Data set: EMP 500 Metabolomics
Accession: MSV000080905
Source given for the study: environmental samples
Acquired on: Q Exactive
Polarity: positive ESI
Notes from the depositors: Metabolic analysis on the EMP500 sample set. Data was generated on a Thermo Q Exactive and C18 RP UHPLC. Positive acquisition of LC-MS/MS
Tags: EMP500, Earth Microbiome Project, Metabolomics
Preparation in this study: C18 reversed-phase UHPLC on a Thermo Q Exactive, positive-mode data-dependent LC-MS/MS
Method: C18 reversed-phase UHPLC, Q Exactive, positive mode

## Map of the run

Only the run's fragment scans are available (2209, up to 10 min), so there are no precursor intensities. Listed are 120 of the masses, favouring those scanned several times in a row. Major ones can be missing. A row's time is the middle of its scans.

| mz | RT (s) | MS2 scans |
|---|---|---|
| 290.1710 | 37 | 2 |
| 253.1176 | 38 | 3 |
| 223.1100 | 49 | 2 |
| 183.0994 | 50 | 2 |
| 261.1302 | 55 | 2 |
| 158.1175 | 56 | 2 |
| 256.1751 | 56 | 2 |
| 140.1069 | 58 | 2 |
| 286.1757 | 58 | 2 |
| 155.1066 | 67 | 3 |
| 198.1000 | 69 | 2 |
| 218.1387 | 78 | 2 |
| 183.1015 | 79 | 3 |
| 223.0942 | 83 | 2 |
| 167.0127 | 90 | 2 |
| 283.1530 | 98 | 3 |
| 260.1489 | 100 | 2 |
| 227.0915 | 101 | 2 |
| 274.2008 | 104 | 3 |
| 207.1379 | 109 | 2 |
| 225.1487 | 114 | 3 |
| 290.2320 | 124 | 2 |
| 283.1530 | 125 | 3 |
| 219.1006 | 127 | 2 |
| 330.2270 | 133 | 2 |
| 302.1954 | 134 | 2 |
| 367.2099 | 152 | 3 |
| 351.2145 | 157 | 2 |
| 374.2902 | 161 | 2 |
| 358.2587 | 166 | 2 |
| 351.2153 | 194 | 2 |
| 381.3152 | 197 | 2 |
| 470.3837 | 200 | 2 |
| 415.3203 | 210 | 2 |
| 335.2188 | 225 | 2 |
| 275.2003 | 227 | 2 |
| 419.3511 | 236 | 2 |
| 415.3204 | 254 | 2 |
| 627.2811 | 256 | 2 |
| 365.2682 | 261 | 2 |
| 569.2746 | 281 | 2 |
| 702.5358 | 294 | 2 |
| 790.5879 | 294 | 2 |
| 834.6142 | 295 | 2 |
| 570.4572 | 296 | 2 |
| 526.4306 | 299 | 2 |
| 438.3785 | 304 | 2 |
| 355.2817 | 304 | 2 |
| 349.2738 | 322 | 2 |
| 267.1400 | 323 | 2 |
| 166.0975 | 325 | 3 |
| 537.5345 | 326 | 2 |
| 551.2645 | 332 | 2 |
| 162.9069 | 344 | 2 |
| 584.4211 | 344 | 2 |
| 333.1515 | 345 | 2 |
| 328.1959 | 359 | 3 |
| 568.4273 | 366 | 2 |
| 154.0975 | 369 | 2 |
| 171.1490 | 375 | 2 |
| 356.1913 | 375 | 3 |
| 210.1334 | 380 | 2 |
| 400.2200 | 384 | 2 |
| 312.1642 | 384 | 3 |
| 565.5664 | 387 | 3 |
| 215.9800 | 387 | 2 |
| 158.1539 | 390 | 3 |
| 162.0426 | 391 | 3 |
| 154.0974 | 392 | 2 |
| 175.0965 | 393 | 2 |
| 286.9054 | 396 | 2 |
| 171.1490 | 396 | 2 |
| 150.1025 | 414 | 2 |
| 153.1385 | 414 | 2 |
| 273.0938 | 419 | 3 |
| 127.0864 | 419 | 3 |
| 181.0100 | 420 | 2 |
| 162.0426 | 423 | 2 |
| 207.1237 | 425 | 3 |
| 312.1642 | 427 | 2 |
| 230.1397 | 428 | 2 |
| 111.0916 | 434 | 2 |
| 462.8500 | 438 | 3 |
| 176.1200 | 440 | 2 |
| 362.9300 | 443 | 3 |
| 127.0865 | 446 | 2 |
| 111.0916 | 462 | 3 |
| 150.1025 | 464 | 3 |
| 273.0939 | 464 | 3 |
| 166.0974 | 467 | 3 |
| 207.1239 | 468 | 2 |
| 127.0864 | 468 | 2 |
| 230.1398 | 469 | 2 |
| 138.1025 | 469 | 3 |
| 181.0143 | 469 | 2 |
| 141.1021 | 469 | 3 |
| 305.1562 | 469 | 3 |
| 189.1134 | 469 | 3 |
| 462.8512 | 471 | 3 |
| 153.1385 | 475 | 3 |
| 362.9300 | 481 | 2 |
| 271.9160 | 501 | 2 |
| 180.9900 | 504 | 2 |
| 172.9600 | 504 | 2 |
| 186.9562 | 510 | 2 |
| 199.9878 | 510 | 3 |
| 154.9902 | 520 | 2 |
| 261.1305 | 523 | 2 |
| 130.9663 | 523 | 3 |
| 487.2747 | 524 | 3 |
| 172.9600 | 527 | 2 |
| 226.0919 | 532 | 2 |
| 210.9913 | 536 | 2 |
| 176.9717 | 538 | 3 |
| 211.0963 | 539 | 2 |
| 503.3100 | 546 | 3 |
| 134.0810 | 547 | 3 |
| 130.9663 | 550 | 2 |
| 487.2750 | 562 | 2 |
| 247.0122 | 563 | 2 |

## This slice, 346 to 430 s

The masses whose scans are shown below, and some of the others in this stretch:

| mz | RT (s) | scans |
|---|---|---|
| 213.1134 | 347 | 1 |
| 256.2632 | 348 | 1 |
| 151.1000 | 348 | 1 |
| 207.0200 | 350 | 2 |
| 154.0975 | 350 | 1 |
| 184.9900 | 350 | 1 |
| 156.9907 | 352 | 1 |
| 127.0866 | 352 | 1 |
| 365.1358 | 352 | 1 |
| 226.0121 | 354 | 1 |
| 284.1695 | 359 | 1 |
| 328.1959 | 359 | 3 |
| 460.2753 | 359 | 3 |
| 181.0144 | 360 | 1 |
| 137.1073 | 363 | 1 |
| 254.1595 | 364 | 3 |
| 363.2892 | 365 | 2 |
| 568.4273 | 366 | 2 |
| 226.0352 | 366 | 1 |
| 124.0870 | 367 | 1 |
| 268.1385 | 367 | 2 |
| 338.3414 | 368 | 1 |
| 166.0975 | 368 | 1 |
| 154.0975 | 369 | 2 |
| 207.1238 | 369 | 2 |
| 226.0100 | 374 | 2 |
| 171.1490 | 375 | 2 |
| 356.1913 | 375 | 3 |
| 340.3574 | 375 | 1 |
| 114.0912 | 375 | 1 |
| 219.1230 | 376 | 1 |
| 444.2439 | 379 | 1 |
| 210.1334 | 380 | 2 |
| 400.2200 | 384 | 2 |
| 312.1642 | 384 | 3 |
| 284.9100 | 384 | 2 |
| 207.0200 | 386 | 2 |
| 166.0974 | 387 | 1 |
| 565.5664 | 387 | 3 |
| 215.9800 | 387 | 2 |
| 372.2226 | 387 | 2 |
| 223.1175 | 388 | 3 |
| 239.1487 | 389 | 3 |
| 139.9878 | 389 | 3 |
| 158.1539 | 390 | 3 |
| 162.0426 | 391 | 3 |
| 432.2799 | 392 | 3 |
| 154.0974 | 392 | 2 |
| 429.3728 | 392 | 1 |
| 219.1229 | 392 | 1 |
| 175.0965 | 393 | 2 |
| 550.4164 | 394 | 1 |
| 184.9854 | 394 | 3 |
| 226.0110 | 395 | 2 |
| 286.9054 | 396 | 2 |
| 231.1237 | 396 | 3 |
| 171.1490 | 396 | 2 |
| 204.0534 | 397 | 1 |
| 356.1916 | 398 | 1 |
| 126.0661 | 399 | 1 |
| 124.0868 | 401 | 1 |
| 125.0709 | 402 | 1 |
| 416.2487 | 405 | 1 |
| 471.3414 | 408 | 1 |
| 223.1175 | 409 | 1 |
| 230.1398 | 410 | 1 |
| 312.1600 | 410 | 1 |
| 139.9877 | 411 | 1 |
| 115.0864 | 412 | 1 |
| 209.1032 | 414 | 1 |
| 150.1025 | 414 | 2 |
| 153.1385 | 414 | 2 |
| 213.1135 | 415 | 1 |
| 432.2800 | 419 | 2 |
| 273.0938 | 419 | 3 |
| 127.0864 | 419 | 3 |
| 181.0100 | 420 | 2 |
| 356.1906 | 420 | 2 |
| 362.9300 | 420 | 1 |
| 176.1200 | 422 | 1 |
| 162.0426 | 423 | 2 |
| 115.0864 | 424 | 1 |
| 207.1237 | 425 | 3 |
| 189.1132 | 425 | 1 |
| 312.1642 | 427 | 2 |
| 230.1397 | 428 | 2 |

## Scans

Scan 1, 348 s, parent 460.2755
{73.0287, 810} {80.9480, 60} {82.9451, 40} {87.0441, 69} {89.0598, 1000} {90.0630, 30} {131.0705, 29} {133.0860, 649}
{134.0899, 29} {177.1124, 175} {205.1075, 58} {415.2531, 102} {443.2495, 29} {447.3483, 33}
Likely formula C19H38O11 ([M+NH4]+, ion C19H42NO11+). Confidence 0.96. Class: Carboxylic acids and derivatives.
Candidates for C19H38O11 [M+NH4]+, with the chance of each: 0.21 O=COCCOCCOCCOCCOCCOCCOCCOCCOCCO (in silico); 0.79 something else
Annotated peaks: m/z 73.0287 C3H5O2+; m/z 87.0441 C4H7O2+; m/z 89.0598 C4H9O2+; m/z 133.0860 C6H13O3+; m/z 177.1124 C8H17O4+; m/z 205.1075 C9H17O5+; m/z 415.2531 C18H39O10+ (CH3NO lost)

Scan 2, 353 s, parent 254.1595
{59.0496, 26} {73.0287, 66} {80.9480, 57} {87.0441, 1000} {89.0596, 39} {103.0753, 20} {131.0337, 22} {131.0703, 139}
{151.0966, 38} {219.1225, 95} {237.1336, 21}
Composition C10H24NO6+; not identified further. Confidence 1.00.
Annotated peaks: m/z 73.0287 C3H5O2+; m/z 87.0441 C4H7O2+; m/z 131.0703 C6H11O3+; m/z 219.1225 C10H19O5+ (H2O + NH3 lost)

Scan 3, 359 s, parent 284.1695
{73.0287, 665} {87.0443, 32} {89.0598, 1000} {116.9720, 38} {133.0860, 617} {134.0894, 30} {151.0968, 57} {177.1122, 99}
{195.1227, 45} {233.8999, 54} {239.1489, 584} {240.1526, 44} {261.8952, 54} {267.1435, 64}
Likely formula C11H22O7 ([M+NH4]+, ion C11H26NO7+). Confidence 0.94. Class: Carboxylic acids and derivatives.
Candidates for C11H22O7 [M+NH4]+, with the chance of each: 0.21 O=COCCOCCOCCOCCOCCO (in silico); 0.79 something else
Annotated peaks: m/z 73.0287 C3H5O2+; m/z 89.0598 C4H9O2+; m/z 133.0860 C6H13O3+; m/z 151.0968 C6H15O4+; m/z 177.1122 C8H17O4+; m/z 195.1227 C8H19O5+ (C3H7NO2 lost); m/z 239.1489 C10H23O6+ (CH3NO lost); m/z 267.1435 C11H23O7+ (NH3 lost)

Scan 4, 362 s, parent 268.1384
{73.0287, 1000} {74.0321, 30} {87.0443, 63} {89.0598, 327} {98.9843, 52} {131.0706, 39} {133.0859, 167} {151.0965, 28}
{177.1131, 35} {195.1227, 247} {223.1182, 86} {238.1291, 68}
Likely formula C10H18O7 ([M+NH4]+, ion C10H22NO7+). Confidence 0.97. Class: Carboxylic acids and derivatives.
Candidates for C10H18O7 [M+NH4]+, with the chance of each: 0.44 2-[2-[2-(2-formyloxyethoxy)ethoxy]ethoxy]ethyl formate, O=COCCOCCOCCOCCOC=O; 0.06 O=CC(=O)OCCOCCOCCOCCO (in silico); 0.50 something else
Annotated peaks: m/z 73.0287 C3H5O2+; m/z 87.0443 C4H7O2+; m/z 89.0598 C4H9O2+; m/z 133.0859 C6H13O3+; m/z 195.1227 C8H19O5+ (C2H3NO2 lost); m/z 223.1182 C9H19O6+ (CH3NO lost); m/z 238.1291 C9H20NO6+ (CH2O lost)

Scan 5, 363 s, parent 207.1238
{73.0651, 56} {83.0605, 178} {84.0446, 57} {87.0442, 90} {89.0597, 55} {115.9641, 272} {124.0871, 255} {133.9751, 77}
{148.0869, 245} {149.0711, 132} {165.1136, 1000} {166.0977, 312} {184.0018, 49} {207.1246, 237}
Composition C10H15N4O+; not identified further. Confidence 0.95.
Annotated peaks: m/z 73.0651 C4H9O+; m/z 83.0605 C4H7N2+; m/z 84.0446 C4H6NO+; m/z 124.0871 C6H10N3+ (C4H5NO lost); m/z 148.0869 C8H10N3+ (C2H5NO lost); m/z 149.0711 C8H9N2O+ (C2H6N2 lost); m/z 165.1136 C8H13N4+ (C2H2O lost); m/z 166.0977 C8H12N3O+ (C2H3N lost); m/z 207.1246 precursor

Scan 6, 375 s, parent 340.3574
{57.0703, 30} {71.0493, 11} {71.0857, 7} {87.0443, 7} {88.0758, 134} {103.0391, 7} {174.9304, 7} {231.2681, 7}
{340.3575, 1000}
Likely formula C22H45NO ([M+H]+, ion C22H46NO+). Confidence 0.98.
Candidates for C22H45NO [M+H]+, with the chance of each: 0.47 N-octadecylbutanamide, CCCCCCCCCCCCCCCCCCNC(=O)CCC; 0.04 2-methyl-N-octadecylpropanamide, CCCCCCCCCCCCCCCCCCNC(=O)C(C)C; 0.49 something else
Annotated peaks: m/z 57.0703 C4H9+; m/z 71.0493 C4H7O+; m/z 71.0857 C5H11+; m/z 88.0758 C4H10NO+; m/z 340.3575 precursor

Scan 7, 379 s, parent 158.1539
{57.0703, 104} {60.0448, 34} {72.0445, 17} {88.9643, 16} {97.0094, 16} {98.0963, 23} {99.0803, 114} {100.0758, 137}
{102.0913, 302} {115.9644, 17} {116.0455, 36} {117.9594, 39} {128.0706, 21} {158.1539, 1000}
Likely formula C9H19NO ([M+H]+, ion C9H20NO+). Confidence 0.92.
Candidates for C9H19NO [M+H]+, with the chance of each: 0.08 N,N-dibutylformamide, CCCCN(C=O)CCCC; 0.05 N-heptylacetamide, CCCCCCCNC(C)=O; 0.05 3-methyl-N-propylpentanamide, CCCNC(=O)CC(C)CC; 0.82 something else
Annotated peaks: m/z 57.0703 C4H9+; m/z 60.0448 C2H6NO+ (C7H14 lost); m/z 72.0445 C3H6NO+ (C6H14 lost); m/z 98.0963 C6H12N+ (C3H8O lost); m/z 99.0803 C6H11O+ (C3H9N lost); m/z 100.0758 C5H10NO+ (C4H10 lost); m/z 102.0913 C5H12NO+ (C4H8 lost); m/z 158.1539 precursor

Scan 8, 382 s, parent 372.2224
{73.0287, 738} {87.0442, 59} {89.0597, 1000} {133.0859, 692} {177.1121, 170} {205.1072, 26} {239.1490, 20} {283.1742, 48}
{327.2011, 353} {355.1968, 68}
Likely formula C15H30O9 ([M+NH4]+, ion C15H34NO9+). Confidence 0.99. Class: Carboxylic acids and derivatives.
Candidates for C15H30O9 [M+NH4]+, with the chance of each: 0.22 O=COCCOCCOCCOCCOCCOCCOCCO (in silico); 0.05 O=C(O)CCOCCOCCOCCOCCOCCOCCO; 0.73 something else
Annotated peaks: m/z 73.0287 C3H5O2+; m/z 87.0442 C4H7O2+; m/z 89.0597 C4H9O2+; m/z 133.0859 C6H13O3+; m/z 177.1121 C8H17O4+; m/z 283.1742 C12H27O7+ (C3H7NO2 lost); m/z 327.2011 C14H31O8+ (CH3NO lost); m/z 355.1968 C15H31O9+ (NH3 lost)

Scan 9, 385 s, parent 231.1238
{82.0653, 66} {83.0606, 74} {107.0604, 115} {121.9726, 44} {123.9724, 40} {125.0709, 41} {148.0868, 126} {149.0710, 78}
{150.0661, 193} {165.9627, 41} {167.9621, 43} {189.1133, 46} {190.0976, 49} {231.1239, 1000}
Likely formula C12H14N4O ([M+H]+, ion C12H15N4O+). Confidence 0.95.
Candidates for C12H14N4O [M+H]+, with the chance of each: 0.06 Cc1cc(-n2c(C)nc(C)cc2=O)nc(C)n1 (in silico); 0.04 Cc1cc(N2N=C(C3CC3)CC2=O)nc(C)n1; 0.90 something else
Annotated peaks: m/z 82.0653 C5H8N+; m/z 83.0606 C4H7N2+; m/z 107.0604 C6H7N2+; m/z 125.0709 C6H9N2O+; m/z 148.0868 C8H10N3+ (C4H5NO lost); m/z 149.0710 C8H9N2O+ (C4H6N2 lost); m/z 150.0661 C7H8N3O+ (C5H7N lost); m/z 189.1133 C10H13N4+ (C2H2O lost); m/z 190.0976 C10H12N3O+ (C2H3N lost); m/z 231.1239 precursor

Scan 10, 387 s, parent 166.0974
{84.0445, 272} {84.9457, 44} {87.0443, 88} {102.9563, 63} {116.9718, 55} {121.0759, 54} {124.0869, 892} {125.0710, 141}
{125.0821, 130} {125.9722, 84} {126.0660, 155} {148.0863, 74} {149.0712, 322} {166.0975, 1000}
Composition C8H12N3O+; not identified further. Confidence 1.00.
Annotated peaks: m/z 84.0445 C4H6NO+ (C4H6N2 lost); m/z 121.0759 C7H9N2+ (CH3NO lost); m/z 124.0869 C6H10N3+ (C2H2O lost); m/z 125.0710 C6H9N2O+ (C2H3N lost); m/z 126.0660 C5H8N3O+ (C3H4 lost); m/z 148.0863 C8H10N3+ (H2O lost); m/z 149.0712 C8H9N2O+ (NH3 lost); m/z 166.0975 precursor

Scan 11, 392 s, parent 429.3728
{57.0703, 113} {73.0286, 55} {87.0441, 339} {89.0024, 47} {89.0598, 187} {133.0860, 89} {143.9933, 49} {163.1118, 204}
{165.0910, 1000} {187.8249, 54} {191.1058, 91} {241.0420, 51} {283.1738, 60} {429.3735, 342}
Tentative composition C29H49O2+. Confidence 0.61.
Annotated peaks: m/z 57.0703 C4H9+; m/z 73.0286 C3H5O2+; m/z 87.0441 C4H7O2+; m/z 163.1118 C11H15O+; m/z 165.0910 C10H13O2+; m/z 191.1058 C12H15O2+; m/z 429.3735 precursor

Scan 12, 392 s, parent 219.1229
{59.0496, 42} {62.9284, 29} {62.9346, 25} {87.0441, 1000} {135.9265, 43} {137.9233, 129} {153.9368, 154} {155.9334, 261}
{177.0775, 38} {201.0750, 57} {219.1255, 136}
Ranked ion formulas (unconfirmed): C10H19O5+ 0.16. Fragments with one fitting formula: 87.0441 C4H7O2+.

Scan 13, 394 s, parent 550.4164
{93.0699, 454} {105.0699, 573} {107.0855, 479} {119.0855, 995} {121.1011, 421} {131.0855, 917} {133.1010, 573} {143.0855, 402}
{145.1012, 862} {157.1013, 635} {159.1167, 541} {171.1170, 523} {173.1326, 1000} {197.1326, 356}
Fragments with one fitting formula: 173.1326 C13H17+, 171.1170 C13H15+, 159.1167 C12H15+, 157.1013 C12H13+, 145.1012 C11H13+, 143.0855 C11H11+, 133.1010 C10H13+, 131.0855 C10H11+, 121.1011 C9H13+, 119.0855 C9H11+, 107.0855 C8H11+, 105.0699 C8H9+, 93.0699 C7H9+.

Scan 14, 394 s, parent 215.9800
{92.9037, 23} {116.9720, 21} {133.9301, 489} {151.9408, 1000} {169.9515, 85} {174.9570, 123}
Likely inorganic or metal-containing ion. Confidence 0.80.

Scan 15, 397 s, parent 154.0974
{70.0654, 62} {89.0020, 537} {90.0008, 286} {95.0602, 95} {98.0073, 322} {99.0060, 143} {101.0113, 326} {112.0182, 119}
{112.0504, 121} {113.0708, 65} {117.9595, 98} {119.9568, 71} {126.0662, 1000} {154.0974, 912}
Likely formula C7H11N3O ([M+H]+, ion C7H12N3O+).

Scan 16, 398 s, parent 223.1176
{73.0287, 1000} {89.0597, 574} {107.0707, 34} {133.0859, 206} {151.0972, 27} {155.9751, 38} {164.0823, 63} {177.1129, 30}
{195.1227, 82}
Tentatively 2-[2-[2-(2-hydroxyethoxy)ethoxy]ethoxy]ethyl formate, O=COCCOCCOCCOCCO (C9H18O6, [M+H]+). Confidence 0.54. Class: Carboxylic acids and derivatives.
Candidates for C9H18O6 [M+H]+, with the chance of each: 0.54 2-[2-[2-(2-hydroxyethoxy)ethoxy]ethoxy]ethyl formate, O=COCCOCCOCCOCCO; 0.46 something else
Annotated peaks: m/z 73.0287 C3H5O2+; m/z 89.0597 C4H9O2+; m/z 133.0859 C6H13O3+ (C3H6O3 lost); m/z 195.1227 C8H19O5+ (CO lost)

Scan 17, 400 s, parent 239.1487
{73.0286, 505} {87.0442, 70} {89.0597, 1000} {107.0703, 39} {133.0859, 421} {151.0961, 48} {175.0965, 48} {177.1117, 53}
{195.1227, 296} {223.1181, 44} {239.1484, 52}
Likely pentaethylene glycol, OCCOCCOCCOCCOCCO (C10H22O6, [M+H]+). Confidence 0.88. Class: Organooxygen compounds.
Candidates for C10H22O6 [M+H]+, with the chance of each: 0.88 pentaethylene glycol, OCCOCCOCCOCCOCCO; 0.12 something else
Annotated peaks: m/z 73.0286 C3H5O2+; m/z 87.0442 C4H7O2+; m/z 89.0597 C4H9O2+ (*CCOCCO); m/z 133.0859 C6H13O3+ (*CCOCCOCCO); m/z 151.0961 C6H15O4+ (*OCCOCCOCCO); m/z 175.0965 C8H15O4+; m/z 177.1117 C8H17O4+ (*CCOCCOCCOCCO); m/z 195.1227 C8H19O5+ (C2H4O lost); m/z 223.1181 C9H19O6+ (CH4 lost); m/z 239.1484 precursor

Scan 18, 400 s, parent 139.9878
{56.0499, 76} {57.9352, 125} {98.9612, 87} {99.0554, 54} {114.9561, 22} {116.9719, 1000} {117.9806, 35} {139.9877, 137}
Likely inorganic or metal-containing ion. A better scan would help confirm this. Confidence 0.78.

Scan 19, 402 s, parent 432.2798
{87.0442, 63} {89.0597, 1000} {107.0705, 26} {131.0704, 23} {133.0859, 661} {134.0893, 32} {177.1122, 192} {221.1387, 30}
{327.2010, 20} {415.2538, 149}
Likely Nonaethylene glycol, OCCOCCOCCOCCOCCOCCOCCOCCOCCO (C18H38O10, [M+NH4]+). Confidence 0.88. Class: Organooxygen compounds.
Candidates for C18H38O10 [M+NH4]+, with the chance of each: 0.88 Nonaethylene glycol, OCCOCCOCCOCCOCCOCCOCCOCCOCCO; 0.12 something else
Annotated peaks: m/z 87.0442 C4H7O2+; m/z 89.0597 C4H9O2+ (*CCOCCO); m/z 133.0859 C6H13O3+ (*CCOCCOCCO); m/z 177.1122 C8H17O4+ (*CCOCCOCCOCCO); m/z 415.2538 C18H39O10+ (NH3 lost)

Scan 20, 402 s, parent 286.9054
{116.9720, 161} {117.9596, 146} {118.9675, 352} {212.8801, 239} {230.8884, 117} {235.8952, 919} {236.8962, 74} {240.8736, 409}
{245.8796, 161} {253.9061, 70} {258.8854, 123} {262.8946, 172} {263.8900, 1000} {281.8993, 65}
Likely inorganic or metal-containing ion. Confidence 0.80.

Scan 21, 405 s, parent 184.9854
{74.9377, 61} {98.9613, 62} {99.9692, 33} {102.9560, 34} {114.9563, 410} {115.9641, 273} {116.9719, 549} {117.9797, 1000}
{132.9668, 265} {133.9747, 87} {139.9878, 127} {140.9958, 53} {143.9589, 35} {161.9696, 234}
Likely inorganic or metal-containing ion. Confidence 0.80.

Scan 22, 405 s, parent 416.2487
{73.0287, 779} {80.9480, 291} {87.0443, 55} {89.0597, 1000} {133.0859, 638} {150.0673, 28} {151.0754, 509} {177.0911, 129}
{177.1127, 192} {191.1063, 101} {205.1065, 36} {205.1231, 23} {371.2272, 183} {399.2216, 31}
Likely formula C17H34O10 ([M+NH4]+, ion C17H38NO10+). Confidence 0.87. Class: Carboxylic acids and derivatives.
Candidates for C17H34O10 [M+NH4]+, with the chance of each: 0.21 O=COCCOCCOCCOCCOCCOCCOCCOCCO (in silico); 0.79 something else
Annotated peaks: m/z 73.0287 C3H5O2+; m/z 87.0443 C4H7O2+; m/z 89.0597 C4H9O2+; m/z 133.0859 C6H13O3+; m/z 151.0754 C9H11O2+; m/z 177.0911 C11H13O2+; m/z 177.1127 C8H17O4+; m/z 191.1063 C12H15O2+; m/z 371.2272 C16H35O9+ (CH3NO lost)

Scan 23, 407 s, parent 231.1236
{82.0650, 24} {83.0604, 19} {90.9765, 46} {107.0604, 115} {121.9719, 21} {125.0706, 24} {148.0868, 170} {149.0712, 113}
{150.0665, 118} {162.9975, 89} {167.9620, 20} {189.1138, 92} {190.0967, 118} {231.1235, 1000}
Tentative composition C12H15N4O+. Confidence 0.64.
Annotated peaks: m/z 82.0650 C5H8N+; m/z 83.0604 C4H7N2+; m/z 107.0604 C6H7N2+; m/z 125.0706 C6H9N2O+; m/z 148.0868 C8H10N3+ (C4H5NO lost); m/z 149.0712 C8H9N2O+ (C4H6N2 lost); m/z 150.0665 C7H8N3O+ (C5H7N lost); m/z 189.1138 C10H13N4+ (C2H2O lost); m/z 190.0967 C10H12N3O+ (C2H3N lost); m/z 231.1235 precursor

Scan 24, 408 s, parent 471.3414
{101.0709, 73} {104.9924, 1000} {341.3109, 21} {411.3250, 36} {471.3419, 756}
Ranked ion formulas (unconfirmed): C25H47N2O6+ 0.08. Fragments with one fitting formula: 101.0709 C4H9N2O+.

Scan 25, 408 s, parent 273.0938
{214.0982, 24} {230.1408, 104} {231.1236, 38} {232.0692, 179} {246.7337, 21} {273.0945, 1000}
Composition C10H18NaO7+; not identified further. This ion alone may not settle the call.

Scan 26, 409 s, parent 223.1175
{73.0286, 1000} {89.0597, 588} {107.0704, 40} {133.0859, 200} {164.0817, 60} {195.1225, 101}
Tentatively 2-[2-[2-(2-hydroxyethoxy)ethoxy]ethoxy]ethyl formate, O=COCCOCCOCCOCCO (C9H18O6, [M+H]+). Confidence 0.54. Class: Carboxylic acids and derivatives.
Candidates for C9H18O6 [M+H]+, with the chance of each: 0.54 2-[2-[2-(2-hydroxyethoxy)ethoxy]ethoxy]ethyl formate, O=COCCOCCOCCOCCO; 0.46 something else
Annotated peaks: m/z 73.0286 C3H5O2+; m/z 89.0597 C4H9O2+; m/z 133.0859 C6H13O3+ (C3H6O3 lost); m/z 195.1225 C8H19O5+ (CO lost)

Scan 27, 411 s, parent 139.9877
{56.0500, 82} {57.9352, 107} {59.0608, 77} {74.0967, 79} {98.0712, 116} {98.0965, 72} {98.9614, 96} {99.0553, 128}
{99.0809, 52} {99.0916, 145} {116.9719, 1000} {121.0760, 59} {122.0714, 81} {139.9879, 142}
Reads as nickel adduct ion (NiC4H6N2+). Confidence 0.60.

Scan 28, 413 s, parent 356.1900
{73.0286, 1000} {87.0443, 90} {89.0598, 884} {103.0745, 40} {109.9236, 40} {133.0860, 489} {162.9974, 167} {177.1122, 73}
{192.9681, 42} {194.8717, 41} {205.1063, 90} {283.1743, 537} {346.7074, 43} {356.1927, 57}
Tentative composition C14H30NO9+. Confidence 0.51.
Candidates for C14H26O9 [M+NH4]+, with the chance of each: 0.09 O=COCCOCCOCCOCCOCCOCCOC=O (in silico); 0.04 O=C(O)CCOCCOCCOCCOCCOCCC(=O)O; 0.87 something else
Annotated peaks: m/z 73.0286 C3H5O2+; m/z 87.0443 C4H7O2+; m/z 89.0598 C4H9O2+; m/z 103.0745 C5H11O2+; m/z 133.0860 C6H13O3+; m/z 177.1122 C8H17O4+; m/z 205.1063 C9H17O5+; m/z 283.1743 C12H27O7+ (C2H3NO2 lost); m/z 356.1927 precursor

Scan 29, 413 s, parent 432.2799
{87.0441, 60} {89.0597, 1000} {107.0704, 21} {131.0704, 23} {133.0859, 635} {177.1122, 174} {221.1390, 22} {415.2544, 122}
Likely Nonaethylene glycol, OCCOCCOCCOCCOCCOCCOCCOCCOCCO (C18H38O10, [M+NH4]+). Confidence 0.88.
Candidates for C18H38O10 [M+NH4]+, with the chance of each: 0.88 Nonaethylene glycol, OCCOCCOCCOCCOCCOCCOCCOCCOCCO; 0.12 something else
Annotated peaks: m/z 87.0441 C4H7O2+; m/z 89.0597 C4H9O2+ (*CCOCCO); m/z 133.0859 C6H13O3+ (*CCOCCOCCO); m/z 177.1122 C8H17O4+ (*CCOCCOCCOCCO); m/z 415.2544 C18H39O10+ (NH3 lost)

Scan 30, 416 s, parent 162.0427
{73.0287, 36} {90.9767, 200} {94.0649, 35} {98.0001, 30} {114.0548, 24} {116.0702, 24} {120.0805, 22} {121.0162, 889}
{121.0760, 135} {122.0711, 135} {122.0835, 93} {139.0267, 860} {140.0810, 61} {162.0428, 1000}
Not annotated.

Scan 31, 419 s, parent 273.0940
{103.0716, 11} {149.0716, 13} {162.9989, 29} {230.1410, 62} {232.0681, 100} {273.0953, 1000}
Composition C10H18NaO7+; not identified further. This ion alone may not settle the call.

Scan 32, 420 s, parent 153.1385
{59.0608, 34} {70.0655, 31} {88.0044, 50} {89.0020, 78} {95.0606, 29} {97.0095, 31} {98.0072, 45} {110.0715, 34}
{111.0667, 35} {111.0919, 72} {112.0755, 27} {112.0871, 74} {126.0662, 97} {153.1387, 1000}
Tentative composition C9H17N2+.

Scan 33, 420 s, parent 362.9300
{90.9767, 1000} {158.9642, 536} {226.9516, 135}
Likely salt cluster ion. Confidence 0.97.

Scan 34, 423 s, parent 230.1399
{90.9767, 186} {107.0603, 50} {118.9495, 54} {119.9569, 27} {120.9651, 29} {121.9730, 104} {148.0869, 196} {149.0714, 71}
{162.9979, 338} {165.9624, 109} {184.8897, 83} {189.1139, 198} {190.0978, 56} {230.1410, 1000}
Tentative composition C12H16N5+. A better scan would help confirm this.

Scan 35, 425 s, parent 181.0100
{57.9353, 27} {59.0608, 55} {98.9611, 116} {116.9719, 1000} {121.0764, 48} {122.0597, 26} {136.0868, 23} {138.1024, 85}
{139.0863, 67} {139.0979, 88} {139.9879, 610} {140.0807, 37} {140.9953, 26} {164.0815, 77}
Likely inorganic or metal-containing ion. A better scan would help confirm this. Confidence 0.78.

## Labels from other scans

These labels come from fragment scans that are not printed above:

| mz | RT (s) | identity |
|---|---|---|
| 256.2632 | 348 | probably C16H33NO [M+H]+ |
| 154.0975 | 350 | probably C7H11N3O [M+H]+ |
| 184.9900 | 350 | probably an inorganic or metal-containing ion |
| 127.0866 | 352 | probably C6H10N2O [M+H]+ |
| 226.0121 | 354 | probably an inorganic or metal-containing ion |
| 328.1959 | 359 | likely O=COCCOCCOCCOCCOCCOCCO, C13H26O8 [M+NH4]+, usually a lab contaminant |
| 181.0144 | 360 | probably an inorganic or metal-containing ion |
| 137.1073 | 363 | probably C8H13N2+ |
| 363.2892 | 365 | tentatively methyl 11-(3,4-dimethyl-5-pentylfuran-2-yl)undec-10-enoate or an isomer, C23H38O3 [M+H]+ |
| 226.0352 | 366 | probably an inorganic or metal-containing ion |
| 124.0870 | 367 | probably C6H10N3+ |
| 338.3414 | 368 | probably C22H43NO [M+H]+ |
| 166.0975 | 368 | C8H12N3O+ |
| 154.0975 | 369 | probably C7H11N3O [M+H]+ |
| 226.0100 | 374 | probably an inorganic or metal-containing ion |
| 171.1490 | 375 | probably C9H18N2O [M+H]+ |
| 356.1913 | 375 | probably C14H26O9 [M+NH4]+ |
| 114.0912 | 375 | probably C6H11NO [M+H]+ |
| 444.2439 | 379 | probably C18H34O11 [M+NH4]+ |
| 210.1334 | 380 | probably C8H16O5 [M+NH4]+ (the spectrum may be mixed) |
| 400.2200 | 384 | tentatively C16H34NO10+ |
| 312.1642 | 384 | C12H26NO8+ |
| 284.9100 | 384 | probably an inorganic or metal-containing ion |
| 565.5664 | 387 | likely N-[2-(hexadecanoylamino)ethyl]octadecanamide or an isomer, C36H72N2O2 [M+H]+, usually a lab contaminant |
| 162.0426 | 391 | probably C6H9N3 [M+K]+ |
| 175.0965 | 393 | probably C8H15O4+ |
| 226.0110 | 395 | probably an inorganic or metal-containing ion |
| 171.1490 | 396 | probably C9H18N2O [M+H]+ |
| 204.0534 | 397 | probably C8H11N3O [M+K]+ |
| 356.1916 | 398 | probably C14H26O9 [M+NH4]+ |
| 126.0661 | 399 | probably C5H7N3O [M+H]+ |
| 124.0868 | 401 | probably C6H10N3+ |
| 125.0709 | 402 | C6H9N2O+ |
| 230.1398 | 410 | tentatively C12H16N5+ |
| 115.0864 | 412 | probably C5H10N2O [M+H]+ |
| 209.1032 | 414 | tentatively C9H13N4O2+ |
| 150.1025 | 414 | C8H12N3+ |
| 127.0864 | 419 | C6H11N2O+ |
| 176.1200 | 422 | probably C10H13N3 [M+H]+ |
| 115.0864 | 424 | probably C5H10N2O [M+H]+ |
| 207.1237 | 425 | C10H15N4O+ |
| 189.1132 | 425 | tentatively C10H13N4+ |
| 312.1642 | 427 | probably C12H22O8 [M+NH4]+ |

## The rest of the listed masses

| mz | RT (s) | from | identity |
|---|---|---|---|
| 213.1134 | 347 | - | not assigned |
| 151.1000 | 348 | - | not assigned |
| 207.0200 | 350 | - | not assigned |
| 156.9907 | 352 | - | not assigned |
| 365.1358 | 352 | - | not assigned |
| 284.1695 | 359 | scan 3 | probably C11H22O7 [M+NH4]+ |
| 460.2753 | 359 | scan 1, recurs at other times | probably C19H38O11 [M+NH4]+ (perhaps background, or a peak's tail) |
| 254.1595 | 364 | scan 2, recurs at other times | C10H24NO6+ (perhaps background, or a peak's tail) |
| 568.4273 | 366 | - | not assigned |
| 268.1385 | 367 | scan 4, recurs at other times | probably C10H18O7 [M+NH4]+ (perhaps background, or a peak's tail) |
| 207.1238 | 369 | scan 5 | C10H15N4O+ |
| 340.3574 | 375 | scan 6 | probably C22H45NO [M+H]+ |
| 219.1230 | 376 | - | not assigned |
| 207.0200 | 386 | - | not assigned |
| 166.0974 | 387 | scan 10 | C8H12N3O+ |
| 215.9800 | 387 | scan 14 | probably an inorganic or metal-containing ion |
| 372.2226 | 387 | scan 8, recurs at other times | probably C15H30O9 [M+NH4]+ (perhaps background, or a peak's tail) |
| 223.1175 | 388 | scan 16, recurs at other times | tentatively 2-[2-[2-(2-hydroxyethoxy)ethoxy]ethoxy]ethyl formate, C9H18O6 [M+H]+, usually a lab contaminant (perhaps background, or a peak's tail) |
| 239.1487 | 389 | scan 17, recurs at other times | likely pentaethylene glycol, C10H22O6 [M+H]+, usually a lab contaminant (perhaps background, or a peak's tail) |
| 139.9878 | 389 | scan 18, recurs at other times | probably an inorganic or metal-containing ion (perhaps background, or a peak's tail) |
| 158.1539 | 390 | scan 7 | probably C9H19NO [M+H]+ |
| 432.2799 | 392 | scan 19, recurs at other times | likely Nonaethylene glycol, C18H38O10 [M+NH4]+, usually a lab contaminant (perhaps background, or a peak's tail) |
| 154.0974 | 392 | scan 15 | probably C7H11N3O [M+H]+ |
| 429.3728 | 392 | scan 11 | tentatively C29H49O2+ |
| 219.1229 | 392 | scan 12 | not assigned |
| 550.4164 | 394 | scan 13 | not assigned |
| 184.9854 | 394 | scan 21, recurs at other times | probably an inorganic or metal-containing ion (perhaps background, or a peak's tail) |
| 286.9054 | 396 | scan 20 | probably an inorganic or metal-containing ion |
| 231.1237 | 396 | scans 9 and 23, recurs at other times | probably C12H14N4O [M+H]+ (perhaps background, or a peak's tail) |
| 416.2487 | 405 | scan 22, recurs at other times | probably C17H34O10 [M+NH4]+ (perhaps background, or a peak's tail) |
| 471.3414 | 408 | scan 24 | not assigned |
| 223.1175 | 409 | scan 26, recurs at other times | tentatively 2-[2-[2-(2-hydroxyethoxy)ethoxy]ethoxy]ethyl formate, C9H18O6 [M+H]+, usually a lab contaminant (perhaps background, or a peak's tail) |
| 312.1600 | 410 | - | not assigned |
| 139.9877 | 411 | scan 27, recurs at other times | probably a nickel adduct ion (perhaps background, or a peak's tail) |
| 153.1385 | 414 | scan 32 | tentatively C9H17N2+ |
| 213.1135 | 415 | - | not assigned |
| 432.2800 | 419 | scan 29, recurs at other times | likely Nonaethylene glycol, C18H38O10 [M+NH4]+, usually a lab contaminant (perhaps background, or a peak's tail) |
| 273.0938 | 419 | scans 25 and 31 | probably C10H18NaO7+ |
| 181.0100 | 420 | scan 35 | probably an inorganic or metal-containing ion |
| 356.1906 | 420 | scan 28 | tentatively C14H30NO9+ |
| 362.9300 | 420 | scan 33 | probably a salt cluster ion |
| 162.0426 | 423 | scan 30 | not assigned |
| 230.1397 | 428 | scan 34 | tentatively C12H16N5+ |